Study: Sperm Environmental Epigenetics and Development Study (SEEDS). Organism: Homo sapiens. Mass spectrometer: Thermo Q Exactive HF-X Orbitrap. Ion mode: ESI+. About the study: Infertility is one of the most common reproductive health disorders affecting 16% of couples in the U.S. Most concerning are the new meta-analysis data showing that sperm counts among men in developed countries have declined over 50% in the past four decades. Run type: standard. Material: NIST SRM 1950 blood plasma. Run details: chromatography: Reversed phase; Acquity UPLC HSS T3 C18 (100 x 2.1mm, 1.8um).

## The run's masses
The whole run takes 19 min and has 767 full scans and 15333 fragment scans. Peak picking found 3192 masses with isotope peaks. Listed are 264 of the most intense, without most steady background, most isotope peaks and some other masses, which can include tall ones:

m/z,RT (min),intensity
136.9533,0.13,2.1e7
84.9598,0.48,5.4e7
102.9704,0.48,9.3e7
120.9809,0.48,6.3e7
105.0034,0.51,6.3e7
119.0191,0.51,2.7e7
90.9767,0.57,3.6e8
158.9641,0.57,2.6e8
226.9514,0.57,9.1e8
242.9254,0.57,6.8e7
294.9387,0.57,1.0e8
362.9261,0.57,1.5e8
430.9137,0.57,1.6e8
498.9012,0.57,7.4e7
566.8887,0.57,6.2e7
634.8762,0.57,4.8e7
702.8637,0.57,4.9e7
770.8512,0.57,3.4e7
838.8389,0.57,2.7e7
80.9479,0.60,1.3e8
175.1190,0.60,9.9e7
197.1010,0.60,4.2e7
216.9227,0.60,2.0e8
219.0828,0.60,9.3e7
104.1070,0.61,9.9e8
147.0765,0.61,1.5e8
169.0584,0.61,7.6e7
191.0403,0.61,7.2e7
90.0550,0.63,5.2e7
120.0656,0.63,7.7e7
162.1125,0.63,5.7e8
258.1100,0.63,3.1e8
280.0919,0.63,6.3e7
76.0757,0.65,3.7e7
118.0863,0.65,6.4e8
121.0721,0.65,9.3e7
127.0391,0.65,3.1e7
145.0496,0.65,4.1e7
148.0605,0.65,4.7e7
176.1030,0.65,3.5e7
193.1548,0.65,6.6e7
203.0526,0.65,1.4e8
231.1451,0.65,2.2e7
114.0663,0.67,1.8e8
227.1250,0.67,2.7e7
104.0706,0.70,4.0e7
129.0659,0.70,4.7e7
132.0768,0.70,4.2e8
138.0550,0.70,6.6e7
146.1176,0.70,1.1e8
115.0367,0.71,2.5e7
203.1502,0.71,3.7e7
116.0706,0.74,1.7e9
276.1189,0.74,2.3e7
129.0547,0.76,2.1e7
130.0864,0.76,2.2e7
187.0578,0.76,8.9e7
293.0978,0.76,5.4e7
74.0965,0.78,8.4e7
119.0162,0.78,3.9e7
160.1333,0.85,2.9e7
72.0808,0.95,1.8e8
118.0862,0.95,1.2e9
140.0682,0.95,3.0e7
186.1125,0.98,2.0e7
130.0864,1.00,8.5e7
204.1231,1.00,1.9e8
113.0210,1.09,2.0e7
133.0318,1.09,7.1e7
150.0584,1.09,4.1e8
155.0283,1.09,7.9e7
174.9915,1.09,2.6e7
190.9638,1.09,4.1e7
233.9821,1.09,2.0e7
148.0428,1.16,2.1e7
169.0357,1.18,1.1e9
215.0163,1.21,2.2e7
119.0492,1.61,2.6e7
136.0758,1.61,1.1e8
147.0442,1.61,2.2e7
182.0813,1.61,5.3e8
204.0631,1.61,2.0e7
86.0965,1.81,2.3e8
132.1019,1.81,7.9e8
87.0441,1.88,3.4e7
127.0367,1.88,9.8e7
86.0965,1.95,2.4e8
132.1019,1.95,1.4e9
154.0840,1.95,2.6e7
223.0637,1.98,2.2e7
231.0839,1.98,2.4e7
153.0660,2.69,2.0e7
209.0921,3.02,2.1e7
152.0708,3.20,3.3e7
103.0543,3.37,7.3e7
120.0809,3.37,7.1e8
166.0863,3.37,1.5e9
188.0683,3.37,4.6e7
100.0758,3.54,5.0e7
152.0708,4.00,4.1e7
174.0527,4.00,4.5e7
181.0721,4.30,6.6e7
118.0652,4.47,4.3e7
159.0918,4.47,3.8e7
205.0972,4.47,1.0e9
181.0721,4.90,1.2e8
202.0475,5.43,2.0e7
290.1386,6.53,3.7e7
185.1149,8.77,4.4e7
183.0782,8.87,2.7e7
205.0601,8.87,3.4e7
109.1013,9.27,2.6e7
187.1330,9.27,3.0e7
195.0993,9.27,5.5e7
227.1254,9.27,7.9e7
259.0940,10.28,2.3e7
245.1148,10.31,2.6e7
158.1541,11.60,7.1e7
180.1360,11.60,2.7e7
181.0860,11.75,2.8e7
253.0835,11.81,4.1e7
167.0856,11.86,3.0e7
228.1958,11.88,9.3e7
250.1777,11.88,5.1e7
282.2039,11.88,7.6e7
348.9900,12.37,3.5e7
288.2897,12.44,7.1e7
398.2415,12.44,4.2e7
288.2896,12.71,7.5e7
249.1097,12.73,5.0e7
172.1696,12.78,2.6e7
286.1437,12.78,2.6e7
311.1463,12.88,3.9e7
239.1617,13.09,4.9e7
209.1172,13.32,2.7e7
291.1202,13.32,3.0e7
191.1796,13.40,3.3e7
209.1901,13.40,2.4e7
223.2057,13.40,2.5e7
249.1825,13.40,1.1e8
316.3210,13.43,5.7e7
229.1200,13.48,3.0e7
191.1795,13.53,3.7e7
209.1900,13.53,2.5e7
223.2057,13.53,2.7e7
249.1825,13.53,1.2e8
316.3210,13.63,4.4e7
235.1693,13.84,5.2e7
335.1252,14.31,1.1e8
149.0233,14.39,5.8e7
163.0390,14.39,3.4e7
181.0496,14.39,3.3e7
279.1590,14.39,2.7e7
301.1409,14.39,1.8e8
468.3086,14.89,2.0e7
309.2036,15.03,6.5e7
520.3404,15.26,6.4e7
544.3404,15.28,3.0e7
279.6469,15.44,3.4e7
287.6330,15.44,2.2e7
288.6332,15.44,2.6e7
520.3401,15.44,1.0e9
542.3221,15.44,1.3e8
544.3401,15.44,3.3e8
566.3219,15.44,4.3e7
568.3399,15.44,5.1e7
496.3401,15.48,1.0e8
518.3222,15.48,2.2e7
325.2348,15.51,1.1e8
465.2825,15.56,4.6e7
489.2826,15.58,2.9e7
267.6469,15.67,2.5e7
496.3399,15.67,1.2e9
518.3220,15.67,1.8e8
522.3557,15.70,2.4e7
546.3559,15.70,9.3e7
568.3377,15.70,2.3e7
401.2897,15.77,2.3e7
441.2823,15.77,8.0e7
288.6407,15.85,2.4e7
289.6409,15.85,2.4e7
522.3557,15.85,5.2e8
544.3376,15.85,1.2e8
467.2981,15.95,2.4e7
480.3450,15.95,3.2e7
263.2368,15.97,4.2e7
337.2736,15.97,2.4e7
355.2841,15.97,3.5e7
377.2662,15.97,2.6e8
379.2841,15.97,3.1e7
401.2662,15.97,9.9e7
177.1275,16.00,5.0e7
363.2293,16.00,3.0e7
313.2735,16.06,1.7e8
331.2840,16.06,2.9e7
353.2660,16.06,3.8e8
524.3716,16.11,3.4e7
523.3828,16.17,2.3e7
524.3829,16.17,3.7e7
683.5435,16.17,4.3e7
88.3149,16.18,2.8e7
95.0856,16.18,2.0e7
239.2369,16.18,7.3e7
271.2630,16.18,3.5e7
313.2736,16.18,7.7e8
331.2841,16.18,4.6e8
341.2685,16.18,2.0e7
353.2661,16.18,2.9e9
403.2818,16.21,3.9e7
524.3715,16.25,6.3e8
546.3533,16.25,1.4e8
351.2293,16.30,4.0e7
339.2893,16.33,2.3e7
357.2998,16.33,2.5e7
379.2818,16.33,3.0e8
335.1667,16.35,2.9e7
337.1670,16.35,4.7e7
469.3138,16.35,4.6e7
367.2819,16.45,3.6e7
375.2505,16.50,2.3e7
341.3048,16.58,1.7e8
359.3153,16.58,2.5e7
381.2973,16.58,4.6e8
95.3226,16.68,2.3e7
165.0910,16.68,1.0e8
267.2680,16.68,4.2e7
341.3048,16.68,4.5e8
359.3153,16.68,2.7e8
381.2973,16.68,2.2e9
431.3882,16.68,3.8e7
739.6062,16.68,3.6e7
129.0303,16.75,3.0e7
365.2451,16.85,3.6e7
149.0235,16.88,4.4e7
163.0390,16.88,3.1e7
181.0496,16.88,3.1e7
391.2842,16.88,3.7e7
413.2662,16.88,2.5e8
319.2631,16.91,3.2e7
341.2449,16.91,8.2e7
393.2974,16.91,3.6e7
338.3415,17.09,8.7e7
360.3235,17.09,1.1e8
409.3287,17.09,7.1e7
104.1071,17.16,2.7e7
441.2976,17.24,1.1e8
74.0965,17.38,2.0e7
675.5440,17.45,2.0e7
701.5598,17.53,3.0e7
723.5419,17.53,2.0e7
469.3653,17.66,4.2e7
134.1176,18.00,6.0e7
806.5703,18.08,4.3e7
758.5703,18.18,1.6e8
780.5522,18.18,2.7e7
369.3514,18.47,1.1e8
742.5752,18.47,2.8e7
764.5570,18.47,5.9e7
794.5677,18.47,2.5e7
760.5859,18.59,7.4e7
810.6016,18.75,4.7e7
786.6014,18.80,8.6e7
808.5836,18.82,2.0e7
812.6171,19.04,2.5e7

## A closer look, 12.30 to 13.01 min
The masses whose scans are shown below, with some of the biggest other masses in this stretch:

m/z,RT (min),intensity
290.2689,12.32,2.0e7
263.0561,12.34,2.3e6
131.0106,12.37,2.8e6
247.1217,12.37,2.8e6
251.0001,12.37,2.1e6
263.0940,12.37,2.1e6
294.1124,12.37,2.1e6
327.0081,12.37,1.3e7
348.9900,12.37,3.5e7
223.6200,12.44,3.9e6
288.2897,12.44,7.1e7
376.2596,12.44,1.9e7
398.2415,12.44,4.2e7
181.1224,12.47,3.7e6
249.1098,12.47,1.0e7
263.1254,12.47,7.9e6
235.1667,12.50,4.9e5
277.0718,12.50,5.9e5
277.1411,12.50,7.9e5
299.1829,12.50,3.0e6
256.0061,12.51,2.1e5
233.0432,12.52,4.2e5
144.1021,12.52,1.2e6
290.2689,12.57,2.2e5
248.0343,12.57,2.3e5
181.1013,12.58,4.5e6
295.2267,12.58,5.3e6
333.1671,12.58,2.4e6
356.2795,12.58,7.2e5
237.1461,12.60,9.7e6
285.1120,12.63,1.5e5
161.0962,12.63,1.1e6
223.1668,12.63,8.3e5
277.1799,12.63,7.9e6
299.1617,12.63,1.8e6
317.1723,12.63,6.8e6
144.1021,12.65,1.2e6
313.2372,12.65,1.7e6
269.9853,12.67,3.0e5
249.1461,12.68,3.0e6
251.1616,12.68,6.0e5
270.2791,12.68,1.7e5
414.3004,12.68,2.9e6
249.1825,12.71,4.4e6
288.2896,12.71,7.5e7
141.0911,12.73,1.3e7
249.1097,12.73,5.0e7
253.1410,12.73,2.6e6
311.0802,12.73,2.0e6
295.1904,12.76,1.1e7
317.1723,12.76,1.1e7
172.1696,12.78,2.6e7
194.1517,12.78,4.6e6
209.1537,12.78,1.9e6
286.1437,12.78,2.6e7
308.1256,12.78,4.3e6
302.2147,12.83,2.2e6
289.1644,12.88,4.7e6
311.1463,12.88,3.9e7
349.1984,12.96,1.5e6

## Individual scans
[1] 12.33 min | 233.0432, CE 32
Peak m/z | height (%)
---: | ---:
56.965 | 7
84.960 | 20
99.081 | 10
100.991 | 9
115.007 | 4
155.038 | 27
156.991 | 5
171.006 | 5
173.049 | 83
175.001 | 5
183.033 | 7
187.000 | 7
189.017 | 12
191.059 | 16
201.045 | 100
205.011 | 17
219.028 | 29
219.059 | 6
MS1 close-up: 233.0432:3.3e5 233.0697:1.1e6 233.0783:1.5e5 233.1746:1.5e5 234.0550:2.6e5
No formula scored well. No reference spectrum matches. The spectrum may be mixed.

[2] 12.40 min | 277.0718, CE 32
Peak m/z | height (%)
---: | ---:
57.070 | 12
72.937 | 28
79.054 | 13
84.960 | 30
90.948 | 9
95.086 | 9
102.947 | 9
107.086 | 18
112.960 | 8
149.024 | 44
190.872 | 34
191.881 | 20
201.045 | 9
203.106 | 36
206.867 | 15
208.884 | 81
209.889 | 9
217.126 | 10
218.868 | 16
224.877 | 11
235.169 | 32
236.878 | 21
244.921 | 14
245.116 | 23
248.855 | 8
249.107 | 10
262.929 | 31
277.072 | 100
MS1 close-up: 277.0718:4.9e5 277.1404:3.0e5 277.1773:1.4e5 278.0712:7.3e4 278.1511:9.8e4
Likely inorganic or metal-containing ion. A better scan would help confirm this. (p = 0.78) The spectrum may be mixed.

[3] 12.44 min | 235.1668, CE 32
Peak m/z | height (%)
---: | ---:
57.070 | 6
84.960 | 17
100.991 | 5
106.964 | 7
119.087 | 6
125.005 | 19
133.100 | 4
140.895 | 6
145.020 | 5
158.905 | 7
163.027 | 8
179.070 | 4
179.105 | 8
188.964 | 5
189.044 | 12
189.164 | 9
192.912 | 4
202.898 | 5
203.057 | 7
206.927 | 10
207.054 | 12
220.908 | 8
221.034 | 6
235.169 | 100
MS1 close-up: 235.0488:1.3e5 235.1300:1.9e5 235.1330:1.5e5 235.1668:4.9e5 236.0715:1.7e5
Mass differences fit C4H8 to 179.105. Low-mass fragments fit 57.070 C4H9+. No formula scored well. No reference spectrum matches. The spectrum may be mixed.

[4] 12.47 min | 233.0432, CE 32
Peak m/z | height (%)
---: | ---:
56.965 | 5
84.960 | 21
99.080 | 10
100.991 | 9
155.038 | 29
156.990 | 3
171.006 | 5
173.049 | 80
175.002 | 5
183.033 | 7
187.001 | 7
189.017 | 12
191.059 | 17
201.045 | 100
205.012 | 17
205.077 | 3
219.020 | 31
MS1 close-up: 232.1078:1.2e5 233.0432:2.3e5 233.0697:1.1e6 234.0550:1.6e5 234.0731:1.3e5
No formula scored well. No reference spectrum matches. The spectrum may be mixed.

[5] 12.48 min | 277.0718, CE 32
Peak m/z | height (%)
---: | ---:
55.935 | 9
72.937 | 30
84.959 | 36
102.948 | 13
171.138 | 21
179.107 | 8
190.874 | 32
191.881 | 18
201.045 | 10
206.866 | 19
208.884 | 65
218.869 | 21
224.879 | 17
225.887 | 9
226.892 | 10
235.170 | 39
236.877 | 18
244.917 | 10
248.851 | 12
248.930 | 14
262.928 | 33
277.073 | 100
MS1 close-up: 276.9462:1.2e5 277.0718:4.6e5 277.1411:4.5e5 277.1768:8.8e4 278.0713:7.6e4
Likely inorganic or metal-containing ion. (p = 0.80) The spectrum may be mixed.

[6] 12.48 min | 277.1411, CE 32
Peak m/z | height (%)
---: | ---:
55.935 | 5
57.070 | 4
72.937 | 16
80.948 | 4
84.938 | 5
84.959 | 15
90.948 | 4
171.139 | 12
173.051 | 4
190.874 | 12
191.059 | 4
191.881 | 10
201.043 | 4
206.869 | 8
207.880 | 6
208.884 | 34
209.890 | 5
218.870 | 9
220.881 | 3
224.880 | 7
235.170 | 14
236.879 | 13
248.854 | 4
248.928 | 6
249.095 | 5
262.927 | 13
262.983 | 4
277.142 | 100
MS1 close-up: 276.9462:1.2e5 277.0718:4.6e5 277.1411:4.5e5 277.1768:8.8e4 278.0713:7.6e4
Likely inorganic or metal-containing ion. (p = 0.80) The spectrum may be mixed.

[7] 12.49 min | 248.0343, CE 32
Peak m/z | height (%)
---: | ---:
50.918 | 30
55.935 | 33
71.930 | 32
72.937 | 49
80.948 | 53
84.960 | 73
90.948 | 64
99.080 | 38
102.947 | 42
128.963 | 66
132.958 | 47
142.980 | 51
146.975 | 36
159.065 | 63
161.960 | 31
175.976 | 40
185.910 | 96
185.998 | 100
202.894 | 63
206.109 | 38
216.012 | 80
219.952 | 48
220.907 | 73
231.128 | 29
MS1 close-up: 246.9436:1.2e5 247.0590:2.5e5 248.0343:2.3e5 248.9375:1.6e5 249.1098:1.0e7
Likely inorganic or metal-containing ion. (p = 0.80)

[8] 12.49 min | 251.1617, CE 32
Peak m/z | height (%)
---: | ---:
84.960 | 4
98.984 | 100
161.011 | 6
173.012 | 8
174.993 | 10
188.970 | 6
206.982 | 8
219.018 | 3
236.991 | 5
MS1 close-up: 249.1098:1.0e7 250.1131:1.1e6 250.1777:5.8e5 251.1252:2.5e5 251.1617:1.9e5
Ion formula C13H24NaO3+; adduct and structure open. Another ion of the same compound would help confirm this. The spectrum may be mixed.

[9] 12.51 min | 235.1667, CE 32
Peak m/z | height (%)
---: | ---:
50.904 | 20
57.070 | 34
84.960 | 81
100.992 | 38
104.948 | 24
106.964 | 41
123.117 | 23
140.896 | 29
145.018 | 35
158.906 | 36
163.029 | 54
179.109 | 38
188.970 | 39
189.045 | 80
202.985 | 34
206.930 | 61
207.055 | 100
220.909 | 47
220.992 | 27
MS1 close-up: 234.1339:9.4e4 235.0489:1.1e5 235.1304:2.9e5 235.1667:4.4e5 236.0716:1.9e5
Low-mass fragments fit 123.117 C9H15+, 57.070 C4H9+. No formula scored well. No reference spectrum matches. The spectrum may be mixed.

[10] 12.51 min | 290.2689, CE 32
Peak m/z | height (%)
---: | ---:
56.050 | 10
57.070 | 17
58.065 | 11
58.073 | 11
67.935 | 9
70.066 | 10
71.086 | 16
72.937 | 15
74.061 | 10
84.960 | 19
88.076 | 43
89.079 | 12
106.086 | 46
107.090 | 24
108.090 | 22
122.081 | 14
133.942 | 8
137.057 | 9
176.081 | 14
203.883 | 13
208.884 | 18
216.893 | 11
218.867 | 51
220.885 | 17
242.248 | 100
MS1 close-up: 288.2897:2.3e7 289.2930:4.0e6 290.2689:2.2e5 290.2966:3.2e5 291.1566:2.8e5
C16H36NO3+; most likely C16H35NO3 as [M+H]+. No structure assigned. A better scan would help confirm this. (p = 0.79) The spectrum may be mixed.
Structure candidates for C16H35NO3 [M+H]+, most likely first:
N,N-bis(2-hydroxyethyl)dodecan-1-amine oxide, CCCCCCCCCCCC[N+]([O-])(CCO)CCO (0.40)
other (0.60)

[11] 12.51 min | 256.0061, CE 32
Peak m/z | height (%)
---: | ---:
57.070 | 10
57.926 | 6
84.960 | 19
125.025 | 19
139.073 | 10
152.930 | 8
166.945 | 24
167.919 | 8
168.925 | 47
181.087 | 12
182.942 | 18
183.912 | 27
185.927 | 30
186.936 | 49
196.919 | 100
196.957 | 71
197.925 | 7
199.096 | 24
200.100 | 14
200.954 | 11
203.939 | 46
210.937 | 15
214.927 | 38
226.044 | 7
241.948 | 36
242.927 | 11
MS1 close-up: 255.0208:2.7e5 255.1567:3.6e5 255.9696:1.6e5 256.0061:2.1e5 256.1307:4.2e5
Likely inorganic or metal-containing ion. (p = 0.80) The spectrum may be mixed.

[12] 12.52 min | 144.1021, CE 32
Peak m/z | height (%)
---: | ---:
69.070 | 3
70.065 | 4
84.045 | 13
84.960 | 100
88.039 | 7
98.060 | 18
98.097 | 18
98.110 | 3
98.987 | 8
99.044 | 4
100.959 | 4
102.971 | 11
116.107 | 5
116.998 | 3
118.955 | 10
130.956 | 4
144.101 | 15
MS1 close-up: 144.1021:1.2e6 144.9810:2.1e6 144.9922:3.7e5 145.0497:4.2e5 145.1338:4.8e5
Mass differences fit CH2O2 to 98.097, C2H6O to 98.060. Fragments: 116.107 C6H14NO+, 99.044 C5H7O2+, 98.097 C6H12N+, 98.060 C5H8NO+, 88.039 C3H6NO2+, 84.045 C4H6NO+. Ion formula C7H14NO2+; adduct and structure open. Some main peaks are unassigned, so the spectrum may be mixed.

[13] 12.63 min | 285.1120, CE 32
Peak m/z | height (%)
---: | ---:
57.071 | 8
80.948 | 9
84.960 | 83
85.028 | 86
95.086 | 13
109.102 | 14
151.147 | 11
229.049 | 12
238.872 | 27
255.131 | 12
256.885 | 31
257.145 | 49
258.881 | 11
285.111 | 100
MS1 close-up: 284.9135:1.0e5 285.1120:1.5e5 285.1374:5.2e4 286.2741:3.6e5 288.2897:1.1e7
Peaks explained: 229.049 C13H9O4+, 95.086 C7H11+, 85.028 C4H5O2+, 57.071 C4H9+. Ion formula probably C17H17O4+. The spectrum may be mixed.

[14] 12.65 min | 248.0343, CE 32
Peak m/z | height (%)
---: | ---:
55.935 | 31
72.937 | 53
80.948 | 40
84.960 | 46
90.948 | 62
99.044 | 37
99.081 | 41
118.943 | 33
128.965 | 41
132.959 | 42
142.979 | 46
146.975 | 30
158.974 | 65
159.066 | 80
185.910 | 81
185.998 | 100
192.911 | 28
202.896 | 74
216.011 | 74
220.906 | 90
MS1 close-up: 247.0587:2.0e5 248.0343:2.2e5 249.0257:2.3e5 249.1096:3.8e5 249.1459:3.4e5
Likely inorganic or metal-containing ion. (p = 0.80)

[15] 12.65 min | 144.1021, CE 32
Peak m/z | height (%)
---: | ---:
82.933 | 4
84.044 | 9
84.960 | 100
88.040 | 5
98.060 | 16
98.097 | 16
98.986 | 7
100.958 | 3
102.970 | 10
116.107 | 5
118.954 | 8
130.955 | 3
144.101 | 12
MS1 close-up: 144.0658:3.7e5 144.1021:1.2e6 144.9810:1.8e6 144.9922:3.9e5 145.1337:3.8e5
Mass differences fit CH2O2 to 98.097, C2H6O to 98.060. Fragment formulas: 98.097 C6H12N+, 98.060 C5H8NO+. Ion formula C7H14NO2+; adduct and structure open. Some main peaks are unassigned, so the spectrum may be mixed.

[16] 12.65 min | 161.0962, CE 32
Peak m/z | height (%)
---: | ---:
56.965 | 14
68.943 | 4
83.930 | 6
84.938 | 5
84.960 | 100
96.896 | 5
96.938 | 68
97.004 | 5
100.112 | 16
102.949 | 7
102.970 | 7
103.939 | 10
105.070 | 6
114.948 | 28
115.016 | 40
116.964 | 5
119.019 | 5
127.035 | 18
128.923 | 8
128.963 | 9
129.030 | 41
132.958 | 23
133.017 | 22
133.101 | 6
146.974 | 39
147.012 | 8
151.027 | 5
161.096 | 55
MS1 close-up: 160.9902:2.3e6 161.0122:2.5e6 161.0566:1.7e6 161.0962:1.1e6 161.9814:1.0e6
Ion formula probably C11H13O+. Possibly formed in the source. Some main peaks are unassigned, so the spectrum may be mixed. The spectrum may be mixed.

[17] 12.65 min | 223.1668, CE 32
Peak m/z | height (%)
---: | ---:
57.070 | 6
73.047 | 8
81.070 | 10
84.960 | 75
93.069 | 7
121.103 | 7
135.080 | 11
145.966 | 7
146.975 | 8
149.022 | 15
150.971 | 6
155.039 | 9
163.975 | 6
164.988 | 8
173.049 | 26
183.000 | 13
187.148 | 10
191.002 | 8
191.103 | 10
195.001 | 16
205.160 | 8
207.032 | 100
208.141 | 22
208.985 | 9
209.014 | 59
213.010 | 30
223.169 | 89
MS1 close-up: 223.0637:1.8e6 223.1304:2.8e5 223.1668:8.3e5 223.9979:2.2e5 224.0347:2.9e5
Low-mass fragments fit 57.070 C4H9+. No formula scored well. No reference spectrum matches. The spectrum may be mixed.

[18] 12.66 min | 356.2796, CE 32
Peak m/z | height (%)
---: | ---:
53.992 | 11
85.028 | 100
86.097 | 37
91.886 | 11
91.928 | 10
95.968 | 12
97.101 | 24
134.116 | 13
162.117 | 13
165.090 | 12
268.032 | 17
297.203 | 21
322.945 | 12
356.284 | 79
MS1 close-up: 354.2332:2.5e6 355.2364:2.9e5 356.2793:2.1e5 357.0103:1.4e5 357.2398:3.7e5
C20H38NO4+; most likely C20H37NO4 as [M+H]+. No structure assigned. (p = 0.88) Class: Fatty Acyls. A better scan would help confirm this. The spectrum may be mixed.

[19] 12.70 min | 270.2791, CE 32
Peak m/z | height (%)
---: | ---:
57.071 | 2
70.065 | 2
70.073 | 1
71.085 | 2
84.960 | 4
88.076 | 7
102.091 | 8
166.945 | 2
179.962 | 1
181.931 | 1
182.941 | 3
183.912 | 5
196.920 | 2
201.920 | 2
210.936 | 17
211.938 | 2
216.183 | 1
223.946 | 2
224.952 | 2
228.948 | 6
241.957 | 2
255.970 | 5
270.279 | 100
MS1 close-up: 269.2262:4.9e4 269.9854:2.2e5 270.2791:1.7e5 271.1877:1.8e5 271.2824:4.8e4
Low-mass fragments fit 102.091 C5H12NO+, 88.076 C4H10NO+, 71.085 C5H11+, 70.065 C4H8N+. No formula scored well. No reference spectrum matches. The spectrum may be mixed.

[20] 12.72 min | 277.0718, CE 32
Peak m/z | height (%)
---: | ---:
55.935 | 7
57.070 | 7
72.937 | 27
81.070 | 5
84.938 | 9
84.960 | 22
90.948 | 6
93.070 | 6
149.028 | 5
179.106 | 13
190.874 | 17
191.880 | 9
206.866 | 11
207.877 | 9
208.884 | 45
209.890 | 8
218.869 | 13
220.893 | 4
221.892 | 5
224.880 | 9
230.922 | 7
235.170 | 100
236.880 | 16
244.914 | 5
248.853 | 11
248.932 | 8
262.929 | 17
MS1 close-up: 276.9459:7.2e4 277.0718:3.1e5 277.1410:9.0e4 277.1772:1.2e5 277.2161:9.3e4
Likely inorganic or metal-containing ion. (p = 0.80) The spectrum may be mixed.

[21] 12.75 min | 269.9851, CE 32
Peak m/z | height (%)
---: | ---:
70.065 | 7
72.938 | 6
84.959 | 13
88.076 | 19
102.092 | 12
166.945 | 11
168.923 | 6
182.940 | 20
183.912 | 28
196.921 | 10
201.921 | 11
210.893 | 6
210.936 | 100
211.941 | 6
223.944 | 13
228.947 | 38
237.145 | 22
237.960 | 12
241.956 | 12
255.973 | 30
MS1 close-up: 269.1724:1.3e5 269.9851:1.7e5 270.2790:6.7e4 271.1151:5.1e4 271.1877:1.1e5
Likely inorganic or metal-containing ion. (p = 0.80)

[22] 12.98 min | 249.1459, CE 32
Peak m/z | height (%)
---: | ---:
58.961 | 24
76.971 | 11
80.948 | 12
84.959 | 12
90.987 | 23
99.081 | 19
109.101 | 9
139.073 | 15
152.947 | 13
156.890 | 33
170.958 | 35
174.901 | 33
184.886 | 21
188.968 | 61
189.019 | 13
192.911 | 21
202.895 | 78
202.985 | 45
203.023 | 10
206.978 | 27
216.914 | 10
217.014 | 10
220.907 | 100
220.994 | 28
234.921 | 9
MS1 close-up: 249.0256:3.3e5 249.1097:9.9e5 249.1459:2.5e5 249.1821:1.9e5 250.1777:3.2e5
Likely inorganic or metal-containing ion. (p = 0.80) The spectrum may be mixed.

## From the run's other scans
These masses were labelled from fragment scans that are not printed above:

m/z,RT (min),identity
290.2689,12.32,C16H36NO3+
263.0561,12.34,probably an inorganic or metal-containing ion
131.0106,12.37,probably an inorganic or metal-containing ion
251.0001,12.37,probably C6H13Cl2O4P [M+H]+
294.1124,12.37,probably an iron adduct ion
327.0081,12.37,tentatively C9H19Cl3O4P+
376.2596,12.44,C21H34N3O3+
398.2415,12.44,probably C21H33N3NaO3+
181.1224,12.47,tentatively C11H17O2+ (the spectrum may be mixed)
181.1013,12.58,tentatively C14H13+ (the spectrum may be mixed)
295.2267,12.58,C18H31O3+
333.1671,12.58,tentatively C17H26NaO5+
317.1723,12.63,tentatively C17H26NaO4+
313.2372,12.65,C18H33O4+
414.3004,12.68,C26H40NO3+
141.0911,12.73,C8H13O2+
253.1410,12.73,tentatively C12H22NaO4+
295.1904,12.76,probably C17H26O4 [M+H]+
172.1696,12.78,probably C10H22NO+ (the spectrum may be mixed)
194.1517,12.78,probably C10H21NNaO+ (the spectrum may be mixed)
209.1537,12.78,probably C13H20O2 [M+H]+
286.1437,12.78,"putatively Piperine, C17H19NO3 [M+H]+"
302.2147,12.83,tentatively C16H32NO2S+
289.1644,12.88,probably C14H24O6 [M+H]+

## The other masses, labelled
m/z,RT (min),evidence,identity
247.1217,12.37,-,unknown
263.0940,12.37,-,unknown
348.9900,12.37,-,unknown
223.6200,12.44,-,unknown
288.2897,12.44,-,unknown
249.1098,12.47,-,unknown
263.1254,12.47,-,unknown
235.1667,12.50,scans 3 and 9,unknown
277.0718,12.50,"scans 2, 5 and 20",probably an inorganic or metal-containing ion
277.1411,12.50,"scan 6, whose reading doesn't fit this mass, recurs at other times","unknown (perhaps background, or a peak's tail)"
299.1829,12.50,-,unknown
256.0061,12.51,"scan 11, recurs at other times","probably an inorganic or metal-containing ion (perhaps background, or a peak's tail)"
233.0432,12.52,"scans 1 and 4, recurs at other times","unknown (perhaps background, or a peak's tail)"
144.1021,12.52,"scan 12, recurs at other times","probably C7H14NO2+ (the spectrum may be mixed) (perhaps background, or a peak's tail)"
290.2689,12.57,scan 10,probably C16H35NO3 [M+H]+ (the spectrum may be mixed)
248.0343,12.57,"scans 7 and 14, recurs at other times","probably an inorganic or metal-containing ion (perhaps background, or a peak's tail)"
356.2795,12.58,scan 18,probably C20H37NO4 [M+H]+ (the spectrum may be mixed)
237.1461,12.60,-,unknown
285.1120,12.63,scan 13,tentatively C17H17O4+ (the spectrum may be mixed)
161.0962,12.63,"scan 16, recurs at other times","tentatively C11H13O+ (the spectrum may be mixed) (perhaps background, or a peak's tail)"
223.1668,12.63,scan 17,unknown
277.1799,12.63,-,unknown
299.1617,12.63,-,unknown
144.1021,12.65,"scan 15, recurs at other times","probably C7H14NO2+ (the spectrum may be mixed) (perhaps background, or a peak's tail)"
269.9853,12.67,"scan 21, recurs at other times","probably an inorganic or metal-containing ion (perhaps background, or a peak's tail)"
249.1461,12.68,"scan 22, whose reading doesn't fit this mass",unknown
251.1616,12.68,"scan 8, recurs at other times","probably C13H24NaO3+ (the spectrum may be mixed) (perhaps background, or a peak's tail)"
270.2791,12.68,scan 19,unknown
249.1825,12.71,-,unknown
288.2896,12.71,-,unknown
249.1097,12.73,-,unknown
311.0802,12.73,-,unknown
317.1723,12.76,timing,probably [M+Na]+ of the molecule that gives 295.1904 (C17H26O4)
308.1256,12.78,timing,probably [M+Na]+ of the molecule that gives 286.1437 (putatively Piperine)
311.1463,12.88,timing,probably [M+Na]+ of the molecule that gives 289.1644 (C14H24O6)
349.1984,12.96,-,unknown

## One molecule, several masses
- At 12.76 min, 2 masses probably come from one molecule, C17H26O4: 295.1904 [M+H]+ and 317.1723 [M+Na]+.
- At 12.78 min, 2 masses probably come from one molecule, putatively Piperine (C17H19NO3): 286.1437 [M+H]+ and 308.1256 [M+Na]+.
- At 12.88 min, 2 masses probably come from one molecule, C14H24O6: 289.1644 [M+H]+ and 311.1463 [M+Na]+.